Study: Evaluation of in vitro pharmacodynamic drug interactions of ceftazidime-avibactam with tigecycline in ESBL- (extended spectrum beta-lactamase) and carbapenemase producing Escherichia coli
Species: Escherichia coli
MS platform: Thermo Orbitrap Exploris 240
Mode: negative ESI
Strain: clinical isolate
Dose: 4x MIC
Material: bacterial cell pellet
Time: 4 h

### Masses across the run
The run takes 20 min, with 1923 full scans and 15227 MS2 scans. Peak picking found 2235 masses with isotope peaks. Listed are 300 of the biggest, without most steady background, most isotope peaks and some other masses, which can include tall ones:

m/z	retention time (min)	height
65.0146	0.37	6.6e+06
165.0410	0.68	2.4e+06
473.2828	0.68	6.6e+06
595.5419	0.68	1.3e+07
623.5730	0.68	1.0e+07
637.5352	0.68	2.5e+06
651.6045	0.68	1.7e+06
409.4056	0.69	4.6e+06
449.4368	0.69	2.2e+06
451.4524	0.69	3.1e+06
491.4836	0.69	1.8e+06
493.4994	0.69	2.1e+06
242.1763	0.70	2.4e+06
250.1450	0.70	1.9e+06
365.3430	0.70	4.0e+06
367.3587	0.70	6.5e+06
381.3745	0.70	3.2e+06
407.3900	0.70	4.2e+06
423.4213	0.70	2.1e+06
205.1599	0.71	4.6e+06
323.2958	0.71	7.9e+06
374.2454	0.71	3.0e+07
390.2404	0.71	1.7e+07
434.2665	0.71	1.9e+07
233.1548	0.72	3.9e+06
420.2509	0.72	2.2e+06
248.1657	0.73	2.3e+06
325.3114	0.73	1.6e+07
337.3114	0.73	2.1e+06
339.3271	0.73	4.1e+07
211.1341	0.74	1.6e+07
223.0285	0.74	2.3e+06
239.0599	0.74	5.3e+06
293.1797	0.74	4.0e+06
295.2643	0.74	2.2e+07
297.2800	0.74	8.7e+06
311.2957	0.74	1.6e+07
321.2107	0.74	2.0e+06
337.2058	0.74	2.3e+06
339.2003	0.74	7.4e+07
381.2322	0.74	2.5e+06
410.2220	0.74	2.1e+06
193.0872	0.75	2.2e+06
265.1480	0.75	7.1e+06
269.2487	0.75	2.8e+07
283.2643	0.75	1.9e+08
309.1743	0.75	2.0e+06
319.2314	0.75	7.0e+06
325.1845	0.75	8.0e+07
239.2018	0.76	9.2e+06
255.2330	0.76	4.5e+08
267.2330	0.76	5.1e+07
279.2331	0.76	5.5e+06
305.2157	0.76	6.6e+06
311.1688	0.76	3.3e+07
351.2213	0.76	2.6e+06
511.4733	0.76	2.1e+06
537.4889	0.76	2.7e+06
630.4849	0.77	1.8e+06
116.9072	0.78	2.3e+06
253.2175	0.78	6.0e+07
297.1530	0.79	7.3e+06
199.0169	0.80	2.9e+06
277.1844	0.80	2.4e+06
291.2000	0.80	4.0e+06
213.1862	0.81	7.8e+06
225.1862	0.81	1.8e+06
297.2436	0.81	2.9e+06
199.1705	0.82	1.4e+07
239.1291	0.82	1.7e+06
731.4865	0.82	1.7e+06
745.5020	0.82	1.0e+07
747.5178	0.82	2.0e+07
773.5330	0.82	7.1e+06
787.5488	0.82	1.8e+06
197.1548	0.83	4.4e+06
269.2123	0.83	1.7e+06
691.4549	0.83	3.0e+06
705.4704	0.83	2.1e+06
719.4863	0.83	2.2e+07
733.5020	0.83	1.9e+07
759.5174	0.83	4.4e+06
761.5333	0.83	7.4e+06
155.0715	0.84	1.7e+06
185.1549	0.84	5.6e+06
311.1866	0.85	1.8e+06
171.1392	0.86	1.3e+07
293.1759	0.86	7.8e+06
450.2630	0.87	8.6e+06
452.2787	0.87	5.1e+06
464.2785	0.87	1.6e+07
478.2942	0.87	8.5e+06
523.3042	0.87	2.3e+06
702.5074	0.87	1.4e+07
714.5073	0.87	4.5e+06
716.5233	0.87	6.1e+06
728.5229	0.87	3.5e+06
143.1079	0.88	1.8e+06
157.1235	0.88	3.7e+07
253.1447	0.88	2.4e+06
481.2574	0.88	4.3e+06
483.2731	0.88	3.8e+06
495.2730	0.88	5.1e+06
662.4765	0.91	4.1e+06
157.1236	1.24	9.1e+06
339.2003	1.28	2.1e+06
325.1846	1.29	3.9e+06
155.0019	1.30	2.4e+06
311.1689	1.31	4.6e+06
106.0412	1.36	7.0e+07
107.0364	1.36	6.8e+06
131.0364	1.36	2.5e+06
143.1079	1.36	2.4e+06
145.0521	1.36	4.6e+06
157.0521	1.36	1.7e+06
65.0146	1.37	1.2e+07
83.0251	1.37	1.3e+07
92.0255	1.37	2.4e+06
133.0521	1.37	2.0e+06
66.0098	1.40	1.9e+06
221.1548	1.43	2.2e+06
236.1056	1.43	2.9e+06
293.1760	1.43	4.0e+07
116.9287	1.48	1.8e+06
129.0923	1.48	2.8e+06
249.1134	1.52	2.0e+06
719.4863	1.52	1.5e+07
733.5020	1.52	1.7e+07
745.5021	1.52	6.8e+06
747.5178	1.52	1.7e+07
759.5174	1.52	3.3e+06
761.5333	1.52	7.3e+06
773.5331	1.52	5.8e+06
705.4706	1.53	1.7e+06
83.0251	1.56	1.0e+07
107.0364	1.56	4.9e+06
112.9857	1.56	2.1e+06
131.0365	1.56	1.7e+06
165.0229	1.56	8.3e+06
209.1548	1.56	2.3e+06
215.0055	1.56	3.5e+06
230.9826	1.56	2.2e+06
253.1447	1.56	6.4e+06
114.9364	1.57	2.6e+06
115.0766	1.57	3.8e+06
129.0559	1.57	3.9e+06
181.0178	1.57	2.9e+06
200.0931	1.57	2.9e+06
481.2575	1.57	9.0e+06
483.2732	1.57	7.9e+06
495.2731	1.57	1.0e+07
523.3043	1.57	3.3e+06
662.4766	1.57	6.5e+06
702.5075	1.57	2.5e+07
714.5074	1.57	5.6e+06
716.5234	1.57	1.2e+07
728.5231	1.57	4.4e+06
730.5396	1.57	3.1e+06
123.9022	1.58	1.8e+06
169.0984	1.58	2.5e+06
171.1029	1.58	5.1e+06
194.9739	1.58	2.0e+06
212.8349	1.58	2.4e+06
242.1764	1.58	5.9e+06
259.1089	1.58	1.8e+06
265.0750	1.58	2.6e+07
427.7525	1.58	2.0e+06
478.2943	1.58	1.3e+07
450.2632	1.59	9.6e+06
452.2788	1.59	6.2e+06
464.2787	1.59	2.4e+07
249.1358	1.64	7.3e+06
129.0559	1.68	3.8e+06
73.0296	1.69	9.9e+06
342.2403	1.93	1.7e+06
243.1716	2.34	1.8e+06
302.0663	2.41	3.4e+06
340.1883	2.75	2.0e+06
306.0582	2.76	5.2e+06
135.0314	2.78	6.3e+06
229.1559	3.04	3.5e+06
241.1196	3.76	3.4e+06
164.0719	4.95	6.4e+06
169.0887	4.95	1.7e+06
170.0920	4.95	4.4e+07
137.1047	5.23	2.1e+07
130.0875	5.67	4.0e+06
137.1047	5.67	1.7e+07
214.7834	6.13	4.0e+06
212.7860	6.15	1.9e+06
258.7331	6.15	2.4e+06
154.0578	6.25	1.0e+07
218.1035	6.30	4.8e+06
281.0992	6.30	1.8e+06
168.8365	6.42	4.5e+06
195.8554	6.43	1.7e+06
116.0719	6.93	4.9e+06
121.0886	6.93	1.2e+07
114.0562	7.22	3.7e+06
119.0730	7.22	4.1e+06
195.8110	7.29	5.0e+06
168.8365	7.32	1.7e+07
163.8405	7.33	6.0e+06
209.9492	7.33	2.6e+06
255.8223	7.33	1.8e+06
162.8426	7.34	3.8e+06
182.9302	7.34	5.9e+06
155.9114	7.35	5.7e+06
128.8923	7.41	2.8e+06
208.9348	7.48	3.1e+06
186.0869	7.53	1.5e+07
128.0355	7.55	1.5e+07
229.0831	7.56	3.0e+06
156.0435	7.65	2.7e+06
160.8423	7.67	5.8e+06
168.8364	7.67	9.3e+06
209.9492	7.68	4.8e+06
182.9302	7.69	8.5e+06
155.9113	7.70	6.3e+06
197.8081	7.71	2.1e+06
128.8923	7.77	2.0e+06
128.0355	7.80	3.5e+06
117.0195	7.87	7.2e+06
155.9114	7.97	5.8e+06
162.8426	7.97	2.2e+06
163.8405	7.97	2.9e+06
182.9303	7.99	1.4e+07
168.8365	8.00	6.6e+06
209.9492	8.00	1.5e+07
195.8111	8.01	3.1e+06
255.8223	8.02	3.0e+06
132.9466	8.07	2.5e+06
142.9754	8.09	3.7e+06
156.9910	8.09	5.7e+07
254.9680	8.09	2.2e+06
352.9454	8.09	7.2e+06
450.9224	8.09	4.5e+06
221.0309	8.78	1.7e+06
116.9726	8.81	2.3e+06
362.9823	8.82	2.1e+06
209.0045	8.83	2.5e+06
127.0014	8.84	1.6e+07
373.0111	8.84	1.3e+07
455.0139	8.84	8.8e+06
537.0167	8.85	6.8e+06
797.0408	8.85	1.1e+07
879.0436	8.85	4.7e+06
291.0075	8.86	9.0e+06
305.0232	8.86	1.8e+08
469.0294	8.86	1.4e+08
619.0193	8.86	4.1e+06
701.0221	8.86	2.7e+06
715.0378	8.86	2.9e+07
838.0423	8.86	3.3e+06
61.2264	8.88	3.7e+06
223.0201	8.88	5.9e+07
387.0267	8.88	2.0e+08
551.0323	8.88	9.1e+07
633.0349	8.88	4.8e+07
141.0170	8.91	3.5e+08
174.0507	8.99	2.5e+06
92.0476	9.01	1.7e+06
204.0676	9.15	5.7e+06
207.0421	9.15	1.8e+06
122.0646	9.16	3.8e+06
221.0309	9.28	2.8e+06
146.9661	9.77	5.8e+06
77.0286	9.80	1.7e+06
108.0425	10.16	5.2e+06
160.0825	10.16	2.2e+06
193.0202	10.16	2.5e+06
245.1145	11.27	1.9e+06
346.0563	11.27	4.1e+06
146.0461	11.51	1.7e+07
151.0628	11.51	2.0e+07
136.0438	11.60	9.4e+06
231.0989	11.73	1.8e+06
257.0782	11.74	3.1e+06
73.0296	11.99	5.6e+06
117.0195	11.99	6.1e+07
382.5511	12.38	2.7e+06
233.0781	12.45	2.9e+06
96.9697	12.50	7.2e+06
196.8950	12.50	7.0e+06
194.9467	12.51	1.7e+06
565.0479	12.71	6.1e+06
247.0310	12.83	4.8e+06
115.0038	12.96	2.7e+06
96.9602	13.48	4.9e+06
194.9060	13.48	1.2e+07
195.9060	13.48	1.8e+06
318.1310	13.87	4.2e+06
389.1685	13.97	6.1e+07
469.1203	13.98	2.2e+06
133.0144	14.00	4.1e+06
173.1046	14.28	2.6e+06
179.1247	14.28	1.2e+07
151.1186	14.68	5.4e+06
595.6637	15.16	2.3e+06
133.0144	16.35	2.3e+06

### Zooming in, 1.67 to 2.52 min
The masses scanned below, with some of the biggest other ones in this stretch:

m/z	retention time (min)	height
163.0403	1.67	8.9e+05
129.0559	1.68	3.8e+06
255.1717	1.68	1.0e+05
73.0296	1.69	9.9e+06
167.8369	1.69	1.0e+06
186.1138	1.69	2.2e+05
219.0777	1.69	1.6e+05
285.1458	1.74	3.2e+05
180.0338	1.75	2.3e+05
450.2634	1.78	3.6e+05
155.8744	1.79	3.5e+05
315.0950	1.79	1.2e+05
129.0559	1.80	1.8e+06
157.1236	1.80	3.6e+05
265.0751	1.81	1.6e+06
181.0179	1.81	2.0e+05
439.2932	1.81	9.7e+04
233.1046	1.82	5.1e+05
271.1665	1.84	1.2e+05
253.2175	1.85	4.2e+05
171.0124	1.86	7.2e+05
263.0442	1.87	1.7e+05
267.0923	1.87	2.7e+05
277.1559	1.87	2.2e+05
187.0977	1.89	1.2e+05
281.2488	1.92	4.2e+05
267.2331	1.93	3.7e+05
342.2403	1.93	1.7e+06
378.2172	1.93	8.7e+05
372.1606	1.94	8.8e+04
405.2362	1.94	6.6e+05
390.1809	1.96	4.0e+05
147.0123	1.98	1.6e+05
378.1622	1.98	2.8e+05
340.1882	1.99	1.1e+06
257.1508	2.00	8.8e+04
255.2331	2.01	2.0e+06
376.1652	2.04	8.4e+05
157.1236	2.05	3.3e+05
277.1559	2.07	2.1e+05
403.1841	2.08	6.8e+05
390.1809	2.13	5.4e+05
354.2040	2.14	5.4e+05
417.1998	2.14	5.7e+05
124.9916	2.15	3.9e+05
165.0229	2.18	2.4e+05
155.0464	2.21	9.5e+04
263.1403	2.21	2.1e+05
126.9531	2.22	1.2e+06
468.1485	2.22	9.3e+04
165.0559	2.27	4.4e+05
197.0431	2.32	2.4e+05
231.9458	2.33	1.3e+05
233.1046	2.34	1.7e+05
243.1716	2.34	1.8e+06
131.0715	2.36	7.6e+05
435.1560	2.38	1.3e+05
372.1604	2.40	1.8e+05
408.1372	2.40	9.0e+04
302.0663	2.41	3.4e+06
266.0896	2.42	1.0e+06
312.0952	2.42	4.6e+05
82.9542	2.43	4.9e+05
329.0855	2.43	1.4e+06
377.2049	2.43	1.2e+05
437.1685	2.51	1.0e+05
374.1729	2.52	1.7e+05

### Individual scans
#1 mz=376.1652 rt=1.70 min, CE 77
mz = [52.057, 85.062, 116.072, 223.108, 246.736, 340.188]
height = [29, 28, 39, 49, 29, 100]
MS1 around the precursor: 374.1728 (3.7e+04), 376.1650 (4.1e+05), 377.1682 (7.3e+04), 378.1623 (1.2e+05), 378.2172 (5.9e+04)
Best ion formula, uncertain: C16H27ClN3O5-. Estimated probability 0.67.
Chance of each structure for C16H27N3O5 [M+Cl]-:
  10% CCC(C)C(NC(=O)C1CCC(=O)N1)C(=O)NC(C(=O)O)C(C)C (in silico)
  3% CC(C)CC(NC(=O)C1CCC(=O)N1)C(=O)NC(C(=O)O)C(C)C (in silico)
  87% none of these
Peak assignments:
  340.188 = C16H26N3O5- (loss of HCl)
  223.108 = C11H15N2O3- (loss of C5H12ClNO2)
  116.072 = C5H10NO2-

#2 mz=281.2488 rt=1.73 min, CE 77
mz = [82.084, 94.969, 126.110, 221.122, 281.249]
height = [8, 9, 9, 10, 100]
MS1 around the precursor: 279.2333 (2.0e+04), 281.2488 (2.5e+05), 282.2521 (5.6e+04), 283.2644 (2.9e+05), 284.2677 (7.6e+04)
The ion is C18H33O2-. Possibly formed in the source.

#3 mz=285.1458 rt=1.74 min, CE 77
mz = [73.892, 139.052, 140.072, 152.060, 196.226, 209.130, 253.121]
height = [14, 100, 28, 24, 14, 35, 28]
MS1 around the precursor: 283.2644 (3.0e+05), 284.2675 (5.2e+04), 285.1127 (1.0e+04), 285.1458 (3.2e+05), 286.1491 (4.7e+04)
Likely formula C13H22N2O5 ([M-H]-, ion C13H21N2O5-). Estimated probability 0.99.
Peak assignments:
  209.130 = C11H17N2O2- (loss of C2H4O3)
  152.060 = C7H8N2O2-•
  140.072 = C7H10NO2- (loss of C6H11NO3)
  139.052 = C6H7N2O2- (loss of C7H14O3)

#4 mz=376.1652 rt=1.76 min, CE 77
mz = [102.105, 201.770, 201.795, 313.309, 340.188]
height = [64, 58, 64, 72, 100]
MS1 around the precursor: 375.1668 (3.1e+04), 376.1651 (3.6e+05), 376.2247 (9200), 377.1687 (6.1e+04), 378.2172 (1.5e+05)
The ion is C16H27ClN3O5-. Another ion of the same compound would help confirm this. Much of the strong signal is not assigned to this ion.

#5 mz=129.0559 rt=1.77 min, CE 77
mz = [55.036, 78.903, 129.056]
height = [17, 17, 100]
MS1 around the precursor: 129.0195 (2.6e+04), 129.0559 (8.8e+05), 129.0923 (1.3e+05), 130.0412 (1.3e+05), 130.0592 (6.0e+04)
The ion is C6H9O3-. This scan alone may not settle the call.

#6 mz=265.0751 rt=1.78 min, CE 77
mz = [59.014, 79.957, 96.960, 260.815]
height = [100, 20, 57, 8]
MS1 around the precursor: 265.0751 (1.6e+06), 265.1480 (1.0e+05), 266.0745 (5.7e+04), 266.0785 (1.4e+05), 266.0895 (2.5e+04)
Best ion formula, uncertain: C10H17O6S-. This scan alone may not settle the call. Estimated probability 0.89.
Peak assignments:
  96.960 = HO4S- (loss of C10H16O2)
  59.014 = C2H3O2-

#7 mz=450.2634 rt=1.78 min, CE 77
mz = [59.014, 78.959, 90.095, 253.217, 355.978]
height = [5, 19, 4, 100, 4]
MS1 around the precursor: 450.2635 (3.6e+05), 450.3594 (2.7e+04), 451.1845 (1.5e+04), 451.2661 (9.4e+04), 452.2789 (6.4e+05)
Likely formula C21H42NO7P ([M-H]-, ion C21H41NO7P-). Estimated probability 0.99.
Peak assignments:
  253.217 = C16H29O2- (loss of C5H12NO5P)
  78.959 = O3P-
  59.014 = C2H3O2-

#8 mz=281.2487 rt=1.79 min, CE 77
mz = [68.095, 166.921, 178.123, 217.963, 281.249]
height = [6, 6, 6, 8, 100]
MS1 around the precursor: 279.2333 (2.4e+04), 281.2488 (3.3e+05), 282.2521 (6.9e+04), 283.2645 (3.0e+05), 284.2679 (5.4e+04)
The ion is C18H33O2-. Possibly formed in the source.

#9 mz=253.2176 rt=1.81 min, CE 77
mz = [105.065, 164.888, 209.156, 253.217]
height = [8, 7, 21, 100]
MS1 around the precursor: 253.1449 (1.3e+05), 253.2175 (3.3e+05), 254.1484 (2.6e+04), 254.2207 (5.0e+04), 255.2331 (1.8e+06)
The ion is C16H29O2-. Possibly formed in the source.

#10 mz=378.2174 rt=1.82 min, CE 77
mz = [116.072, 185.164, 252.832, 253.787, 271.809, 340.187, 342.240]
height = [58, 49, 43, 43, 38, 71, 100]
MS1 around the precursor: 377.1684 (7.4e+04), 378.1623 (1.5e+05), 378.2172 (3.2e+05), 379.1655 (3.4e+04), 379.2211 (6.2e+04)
The ion is C17H33ClN3O4-. This scan alone may not settle the call. Much of the strong signal is not assigned to this ion.

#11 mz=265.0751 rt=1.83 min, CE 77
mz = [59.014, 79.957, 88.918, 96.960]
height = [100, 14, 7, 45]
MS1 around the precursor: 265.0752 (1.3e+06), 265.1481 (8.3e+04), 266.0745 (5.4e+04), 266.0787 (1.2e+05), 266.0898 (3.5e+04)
Likely formula C10H18O6S ([M-H]-, ion C10H17O6S-). This scan alone may not settle the call. Estimated probability 0.79.
Peak assignments:
  96.960 = HO4S- (loss of C10H16O2)
  59.014 = C2H3O2-

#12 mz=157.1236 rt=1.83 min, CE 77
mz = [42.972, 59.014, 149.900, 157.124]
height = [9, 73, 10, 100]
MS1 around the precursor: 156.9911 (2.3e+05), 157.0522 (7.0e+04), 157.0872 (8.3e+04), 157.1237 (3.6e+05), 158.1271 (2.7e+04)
Likely formula C9H18O2 ([M-H]-, ion C9H17O2-). Estimated probability 0.85. The spectrum may be mixed.
Chance of each structure for C9H18O2 [M-H]-:
  32% Heptyl acetate, CCCCCCCOC(C)=O
  68% none of these
Peak assignments:
  157.124 = precursor
  59.014 = C2H3O2- (loss of C7H14)

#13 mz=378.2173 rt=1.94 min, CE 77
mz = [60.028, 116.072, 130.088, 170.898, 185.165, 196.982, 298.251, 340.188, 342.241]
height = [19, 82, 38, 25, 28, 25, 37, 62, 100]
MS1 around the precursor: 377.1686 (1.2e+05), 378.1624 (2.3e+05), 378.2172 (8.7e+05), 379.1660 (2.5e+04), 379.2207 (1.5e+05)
Likely formula C17H33N3O4 ([M+Cl]-, ion C17H33ClN3O4-). Estimated probability 0.94.
Peak assignments:
  342.241 = C17H32N3O4- (loss of HCl)
  298.251 = C16H32N3O2- (loss of CHClO2)
  185.165 = C10H21N2O- (loss of C7H12ClNO3)
  130.088 = C6H12NO2-
  116.072 = C5H10NO2-

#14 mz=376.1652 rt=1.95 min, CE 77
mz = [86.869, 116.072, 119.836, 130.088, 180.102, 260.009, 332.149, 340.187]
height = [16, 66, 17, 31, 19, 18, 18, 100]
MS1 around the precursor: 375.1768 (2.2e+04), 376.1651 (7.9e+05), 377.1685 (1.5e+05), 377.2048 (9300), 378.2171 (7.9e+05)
Likely formula C16H27N3O5 ([M+Cl]-, ion C16H27ClN3O5-). Another ion of the same compound would help confirm this. Estimated probability 0.91.
Peak assignments:
  340.187 = C16H26N3O5- (loss of HCl)
  180.102 = C10H14NO2- (loss of C6H13ClN2O3)
  130.088 = C6H12NO2-
  116.072 = C5H10NO2-

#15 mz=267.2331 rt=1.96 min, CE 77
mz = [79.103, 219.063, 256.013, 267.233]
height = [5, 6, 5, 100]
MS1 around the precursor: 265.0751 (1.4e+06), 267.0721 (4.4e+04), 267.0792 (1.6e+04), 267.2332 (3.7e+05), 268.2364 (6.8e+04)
Best ion formula, uncertain: C17H31O2-.

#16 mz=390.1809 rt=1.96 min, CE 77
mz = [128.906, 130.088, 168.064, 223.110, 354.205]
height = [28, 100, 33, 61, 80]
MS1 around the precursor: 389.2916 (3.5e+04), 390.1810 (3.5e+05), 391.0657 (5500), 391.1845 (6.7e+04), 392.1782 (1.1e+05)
Best ion formula, uncertain: C17H29ClN3O5-. Estimated probability 0.52.
Peak assignments:
  354.205 = C17H28N3O5- (loss of HCl)
  223.110 = C10H20ClO3- (loss of C7H9N3O2)
  130.088 = C6H12NO2-

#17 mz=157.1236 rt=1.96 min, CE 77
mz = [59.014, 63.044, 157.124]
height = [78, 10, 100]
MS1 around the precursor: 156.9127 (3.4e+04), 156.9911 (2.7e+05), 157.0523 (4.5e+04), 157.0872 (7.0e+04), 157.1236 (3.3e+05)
Likely formula C9H18O2 ([M-H]-, ion C9H17O2-). This scan alone may not settle the call. Estimated probability 0.86. The spectrum may be mixed.
Chance of each structure for C9H18O2 [M-H]-:
  27% Heptyl acetate, CCCCCCCOC(C)=O
  73% none of these
Peak assignments:
  157.124 = precursor
  63.044 = C2H7O2- (loss of C7H10)
  59.014 = C2H3O2- (loss of C7H14)

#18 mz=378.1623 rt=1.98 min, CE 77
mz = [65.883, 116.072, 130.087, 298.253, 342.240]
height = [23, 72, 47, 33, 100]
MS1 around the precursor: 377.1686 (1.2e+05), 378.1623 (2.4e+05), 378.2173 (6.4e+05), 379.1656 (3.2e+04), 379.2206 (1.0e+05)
Best ion formula, uncertain: C12H28NO12-. Much of the strong signal is not assigned to this ion. The spectrum may be mixed.

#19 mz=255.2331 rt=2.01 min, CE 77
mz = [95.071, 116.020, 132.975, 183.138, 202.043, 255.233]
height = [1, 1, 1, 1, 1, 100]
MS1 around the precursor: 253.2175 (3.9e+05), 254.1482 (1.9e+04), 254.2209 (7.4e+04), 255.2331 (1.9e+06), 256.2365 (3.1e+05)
The ion is C16H31O2-. Possibly formed in the source.

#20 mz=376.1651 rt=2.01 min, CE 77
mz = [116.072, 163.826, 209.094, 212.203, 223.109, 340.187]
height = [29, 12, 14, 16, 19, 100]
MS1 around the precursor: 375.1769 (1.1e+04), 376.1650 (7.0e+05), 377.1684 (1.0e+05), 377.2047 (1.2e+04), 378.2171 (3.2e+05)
Best ion formula, uncertain: C16H27ClN3O5-. Estimated probability 0.67.
Chance of each structure for C16H27N3O5 [M+Cl]-:
  10% CCC(C)C(NC(=O)C1CCC(=O)N1)C(=O)NC(C(=O)O)C(C)C (in silico)
  3% CC(C)CC(NC(=O)C1CCC(=O)N1)C(=O)NC(C(=O)O)C(C)C (in silico)
  87% none of these
Peak assignments:
  340.187 = C16H26N3O5- (loss of HCl)
  223.109 = C11H15N2O3- (loss of C5H12ClNO2)
  209.094 = C9H18ClO3- (loss of C7H9N3O2)
  116.072 = C5H10NO2-

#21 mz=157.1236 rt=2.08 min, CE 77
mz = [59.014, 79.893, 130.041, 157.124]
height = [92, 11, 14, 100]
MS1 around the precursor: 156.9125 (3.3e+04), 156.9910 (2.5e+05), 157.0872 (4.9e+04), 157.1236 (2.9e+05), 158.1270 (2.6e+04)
Likely formula C9H18O2 ([M-H]-, ion C9H17O2-). Estimated probability 0.85. The spectrum may be mixed.
Chance of each structure for C9H18O2 [M-H]-:
  32% Heptyl acetate, CCCCCCCOC(C)=O
  68% none of these
Peak assignments:
  157.124 = precursor
  59.014 = C2H3O2- (loss of C7H14)

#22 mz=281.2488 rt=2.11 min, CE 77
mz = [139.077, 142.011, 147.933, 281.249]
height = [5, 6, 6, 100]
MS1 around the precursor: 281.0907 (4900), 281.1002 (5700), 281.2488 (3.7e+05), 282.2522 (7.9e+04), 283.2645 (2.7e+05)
Best ion formula, uncertain: C18H33O2-. Possibly formed in the source.

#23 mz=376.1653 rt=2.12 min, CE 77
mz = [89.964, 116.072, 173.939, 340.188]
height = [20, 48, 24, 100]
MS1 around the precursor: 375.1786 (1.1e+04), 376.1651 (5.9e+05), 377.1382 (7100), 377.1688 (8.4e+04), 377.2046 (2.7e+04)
Best ion formula, uncertain: C16H27ClN3O5-. Estimated probability 0.52.
Peak assignments:
  340.188 = C16H26N3O5- (loss of HCl)
  116.072 = C5H10NO2-

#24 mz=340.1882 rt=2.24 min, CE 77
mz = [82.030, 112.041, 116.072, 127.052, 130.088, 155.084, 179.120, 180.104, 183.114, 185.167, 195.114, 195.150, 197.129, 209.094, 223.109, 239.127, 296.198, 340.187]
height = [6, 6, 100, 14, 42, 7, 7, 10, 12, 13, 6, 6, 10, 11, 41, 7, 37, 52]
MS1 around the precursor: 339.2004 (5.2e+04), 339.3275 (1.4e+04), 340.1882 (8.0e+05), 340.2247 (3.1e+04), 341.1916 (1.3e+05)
This mass peaks at the same time as that of scan 14, and the two masses fit one molecule, C16H27N3O5, as [M+Cl]- there and [M-H]- here. The ion is then C16H26N3O5-.
Peak assignments:
  340.187 = precursor
  296.198 = C15H26N3O3- (loss of CO2)
  223.109 = C11H15N2O3- (loss of C5H11NO2)
  209.094 = C10H13N2O3- (loss of C6H13NO2)
  197.129 = C10H17N2O2- (loss of C6H9NO3)
  195.150 = C11H19N2O- (loss of C5H7NO4)
  195.114 = C10H15N2O2- (loss of C6H11NO3)
  185.167 = C10H21N2O- (loss of C6H5NO4)
  183.114 = C9H15N2O2- (loss of C7H11NO3)
  130.088 = C6H12NO2-
  127.052 = C5H7N2O2-
  116.072 = C5H10NO2-
  112.041 = C5H6NO2-
  82.030 = C4H4NO-

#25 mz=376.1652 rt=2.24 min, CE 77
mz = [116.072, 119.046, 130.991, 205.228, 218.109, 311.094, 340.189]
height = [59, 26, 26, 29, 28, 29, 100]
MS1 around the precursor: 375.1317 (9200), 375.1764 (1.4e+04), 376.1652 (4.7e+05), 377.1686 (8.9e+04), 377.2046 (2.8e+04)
Likely formula C16H27N3O5 ([M+Cl]-, ion C16H27ClN3O5-). Another ion of the same compound would help confirm this. Estimated probability 0.91.
Peak assignments:
  340.189 = C16H26N3O5- (loss of HCl)
  311.094 = C15H18ClNO4-•
  130.991 = C5H4ClO2-
  119.046 = C3H7N2O3-
  116.072 = C5H10NO2-

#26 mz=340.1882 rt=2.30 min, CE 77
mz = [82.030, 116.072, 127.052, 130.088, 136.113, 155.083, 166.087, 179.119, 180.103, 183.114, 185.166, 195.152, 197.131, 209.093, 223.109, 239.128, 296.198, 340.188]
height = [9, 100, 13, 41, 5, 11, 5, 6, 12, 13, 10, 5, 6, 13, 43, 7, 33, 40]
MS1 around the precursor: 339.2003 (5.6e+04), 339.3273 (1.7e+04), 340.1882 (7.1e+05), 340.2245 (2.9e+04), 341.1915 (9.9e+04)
This mass peaks at the same time as that of scan 14, and together they fit one molecule, C16H27N3O5, as [M+Cl]- there and [M-H]- here. That would make the ion C16H26N3O5-.
Peak assignments:
  340.188 = precursor
  296.198 = C15H26N3O3- (loss of CO2)
  223.109 = C11H15N2O3- (loss of C5H11NO2)
  209.093 = C10H13N2O3- (loss of C6H13NO2)
  185.166 = C10H21N2O- (loss of C6H5NO4)
  183.114 = C9H15N2O2- (loss of C7H11NO3)
  180.103 = C10H14NO2- (loss of C6H12N2O3)
  179.119 = C10H15N2O- (loss of C6H11NO4)
  166.087 = C9H12NO2- (loss of C7H14N2O3)
  155.083 = C7H11N2O2- (loss of C9H15NO3)
  136.113 = C9H14N-
  130.088 = C6H12NO2-
  127.052 = C5H7N2O2-
  116.072 = C5H10NO2-
  82.030 = C4H4NO-

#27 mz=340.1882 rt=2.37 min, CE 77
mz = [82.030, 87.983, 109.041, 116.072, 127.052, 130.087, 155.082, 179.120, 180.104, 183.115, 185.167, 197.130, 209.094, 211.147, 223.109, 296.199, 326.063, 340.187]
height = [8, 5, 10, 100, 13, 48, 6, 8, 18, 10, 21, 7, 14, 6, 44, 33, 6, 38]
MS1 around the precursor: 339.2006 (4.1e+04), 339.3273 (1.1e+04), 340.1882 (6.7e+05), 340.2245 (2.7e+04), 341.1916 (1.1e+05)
This mass peaks at the same time as that of scan 14, and the two masses fit one molecule, C16H27N3O5, as [M+Cl]- there and [M-H]- here. The ion is then C16H26N3O5-.
Peak assignments:
  340.187 = precursor
  296.199 = C15H26N3O3- (loss of CO2)
  223.109 = C11H15N2O3- (loss of C5H11NO2)
  197.130 = C10H17N2O2- (loss of C6H9NO3)
  185.167 = C10H21N2O- (loss of C6H5NO4)
  183.115 = C9H15N2O2- (loss of C7H11NO3)
  180.104 = C10H14NO2- (loss of C6H12N2O3)
  179.120 = C10H15N2O- (loss of C6H11NO4)
  155.082 = C7H11N2O2- (loss of C9H15NO3)
  130.087 = C6H12NO2-
  127.052 = C5H7N2O2-
  116.072 = C5H10NO2-
  109.041 = C5H5N2O-
  82.030 = C4H4NO-

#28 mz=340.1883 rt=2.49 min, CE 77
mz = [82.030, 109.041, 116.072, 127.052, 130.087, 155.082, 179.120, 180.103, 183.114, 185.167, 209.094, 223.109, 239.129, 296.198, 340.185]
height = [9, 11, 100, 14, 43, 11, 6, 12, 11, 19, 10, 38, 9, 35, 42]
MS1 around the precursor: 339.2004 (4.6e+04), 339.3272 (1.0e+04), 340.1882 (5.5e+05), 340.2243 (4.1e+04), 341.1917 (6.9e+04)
This mass peaks at the same time as that of scan 14, and together they fit one molecule, C16H27N3O5, as [M+Cl]- there and [M-H]- here. So this ion is probably C16H26N3O5-.
Peak assignments:
  340.185 = precursor
  296.198 = C15H26N3O3- (loss of CO2)
  239.129 = C13H19O4- (loss of C3H7N3O)
  223.109 = C11H15N2O3- (loss of C5H11NO2)
  209.094 = C10H13N2O3- (loss of C6H13NO2)
  185.167 = C10H21N2O- (loss of C6H5NO4)
  183.114 = C9H15N2O2- (loss of C7H11NO3)
  180.103 = C10H14NO2- (loss of C6H12N2O3)
  155.082 = C7H11N2O2- (loss of C9H15NO3)
  130.087 = C6H12NO2-
  127.052 = C5H7N2O2-
  116.072 = C5H10NO2-
  109.041 = C5H5N2O-
  82.030 = C4H4NO-

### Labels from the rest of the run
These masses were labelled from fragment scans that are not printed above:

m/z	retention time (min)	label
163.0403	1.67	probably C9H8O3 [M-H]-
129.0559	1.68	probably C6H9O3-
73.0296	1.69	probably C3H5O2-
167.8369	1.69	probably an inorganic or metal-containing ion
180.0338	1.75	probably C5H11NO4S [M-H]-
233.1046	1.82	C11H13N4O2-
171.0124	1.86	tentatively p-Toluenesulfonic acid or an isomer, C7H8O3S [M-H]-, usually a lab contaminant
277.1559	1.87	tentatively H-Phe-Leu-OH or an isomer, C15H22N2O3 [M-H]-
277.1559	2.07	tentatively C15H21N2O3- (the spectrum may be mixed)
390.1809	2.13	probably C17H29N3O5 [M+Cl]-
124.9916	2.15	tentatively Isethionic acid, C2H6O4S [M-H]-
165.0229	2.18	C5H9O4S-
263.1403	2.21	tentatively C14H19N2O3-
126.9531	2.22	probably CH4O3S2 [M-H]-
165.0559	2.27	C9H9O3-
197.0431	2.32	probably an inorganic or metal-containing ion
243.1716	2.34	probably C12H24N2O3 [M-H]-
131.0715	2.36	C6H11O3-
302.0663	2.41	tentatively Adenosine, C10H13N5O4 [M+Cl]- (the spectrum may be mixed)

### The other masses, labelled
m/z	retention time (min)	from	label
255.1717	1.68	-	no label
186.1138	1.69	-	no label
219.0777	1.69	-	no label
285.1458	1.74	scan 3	probably C13H22N2O5 [M-H]-
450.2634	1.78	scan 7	probably C21H42NO7P [M-H]-
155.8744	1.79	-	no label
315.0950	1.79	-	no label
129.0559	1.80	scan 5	probably C6H9O3-
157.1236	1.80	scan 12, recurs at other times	probably C9H18O2 [M-H]- (the spectrum may be mixed) (perhaps background, or a peak's tail)
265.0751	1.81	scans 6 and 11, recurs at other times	probably C10H18O6S [M-H]- (perhaps background, or a peak's tail)
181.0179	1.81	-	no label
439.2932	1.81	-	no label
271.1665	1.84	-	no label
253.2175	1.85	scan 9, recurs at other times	probably C16H29O2- (perhaps background, or a peak's tail)
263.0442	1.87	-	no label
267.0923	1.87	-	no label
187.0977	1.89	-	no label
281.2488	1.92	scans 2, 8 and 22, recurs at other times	probably C18H33O2- (perhaps background, or a peak's tail)
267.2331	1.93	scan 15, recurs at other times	tentatively C17H31O2- (perhaps background, or a peak's tail)
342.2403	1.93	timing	probably [M-H]- of the molecule that gives 378.2172 (C17H33N3O4)
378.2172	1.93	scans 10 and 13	probably C17H33N3O4 [M+Cl]-
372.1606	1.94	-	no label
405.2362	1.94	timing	probably [M+NO3]- of the molecule that gives 378.2172 (C17H33N3O4)
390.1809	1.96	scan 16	tentatively C17H29ClN3O5-
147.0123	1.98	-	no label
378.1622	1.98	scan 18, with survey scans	probably an isotope peak of 376.1652, and not the ion that its scan alone suggests
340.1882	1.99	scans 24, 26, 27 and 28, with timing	probably [M-H]- of the molecule that gives 376.1652 (C16H27N3O5)
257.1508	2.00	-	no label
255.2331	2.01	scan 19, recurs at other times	probably C16H31O2- (perhaps background, or a peak's tail)
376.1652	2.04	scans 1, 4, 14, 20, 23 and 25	probably C16H27N3O5 [M+Cl]-
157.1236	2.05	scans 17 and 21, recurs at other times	probably C9H18O2 [M-H]- (the spectrum may be mixed) (perhaps background, or a peak's tail)
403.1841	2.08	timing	probably [M+NO3]- of the molecule that gives 376.1652 (C16H27N3O5)
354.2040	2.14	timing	probably [M-H]- of the molecule that gives 390.1809 (C17H29N3O5)
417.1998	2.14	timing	probably [M+NO3]- of the molecule that gives 390.1809 (C17H29N3O5)
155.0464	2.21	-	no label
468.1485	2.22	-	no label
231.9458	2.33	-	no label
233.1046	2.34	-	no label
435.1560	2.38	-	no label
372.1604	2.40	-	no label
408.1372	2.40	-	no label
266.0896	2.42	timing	probably [M-H]- of the molecule that gives 302.0663 (tentatively Adenosine)
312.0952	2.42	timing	probably [M+HCOO]- of the molecule that gives 302.0663 (tentatively Adenosine)
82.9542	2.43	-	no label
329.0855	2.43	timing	probably [M+NO3]- of the molecule that gives 302.0663 (tentatively Adenosine)
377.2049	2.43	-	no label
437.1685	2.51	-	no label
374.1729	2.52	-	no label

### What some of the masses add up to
- At 1.93 min, 3 masses probably come from one molecule, C17H33N3O4: 378.2172 [M+Cl]-, 342.2403 [M-H]- and 405.2362 [M+NO3]-.
- At 2.04 min, 3 masses probably come from one molecule, C16H27N3O5: 376.1652 [M+Cl]-, 340.1882 [M-H]- and 403.1841 [M+NO3]-.
- At 2.13 min, 3 masses probably come from one molecule, C17H29N3O5: 390.1809 [M+Cl]-, 354.2040 [M-H]- and 417.1998 [M+NO3]-.
- At 2.41 min, 4 masses probably come from one molecule, tentatively Adenosine (C10H13N5O4): 302.0663 [M+Cl]-, 266.0896 [M-H]-, 312.0952 [M+HCOO]- and 329.0855 [M+NO3]-.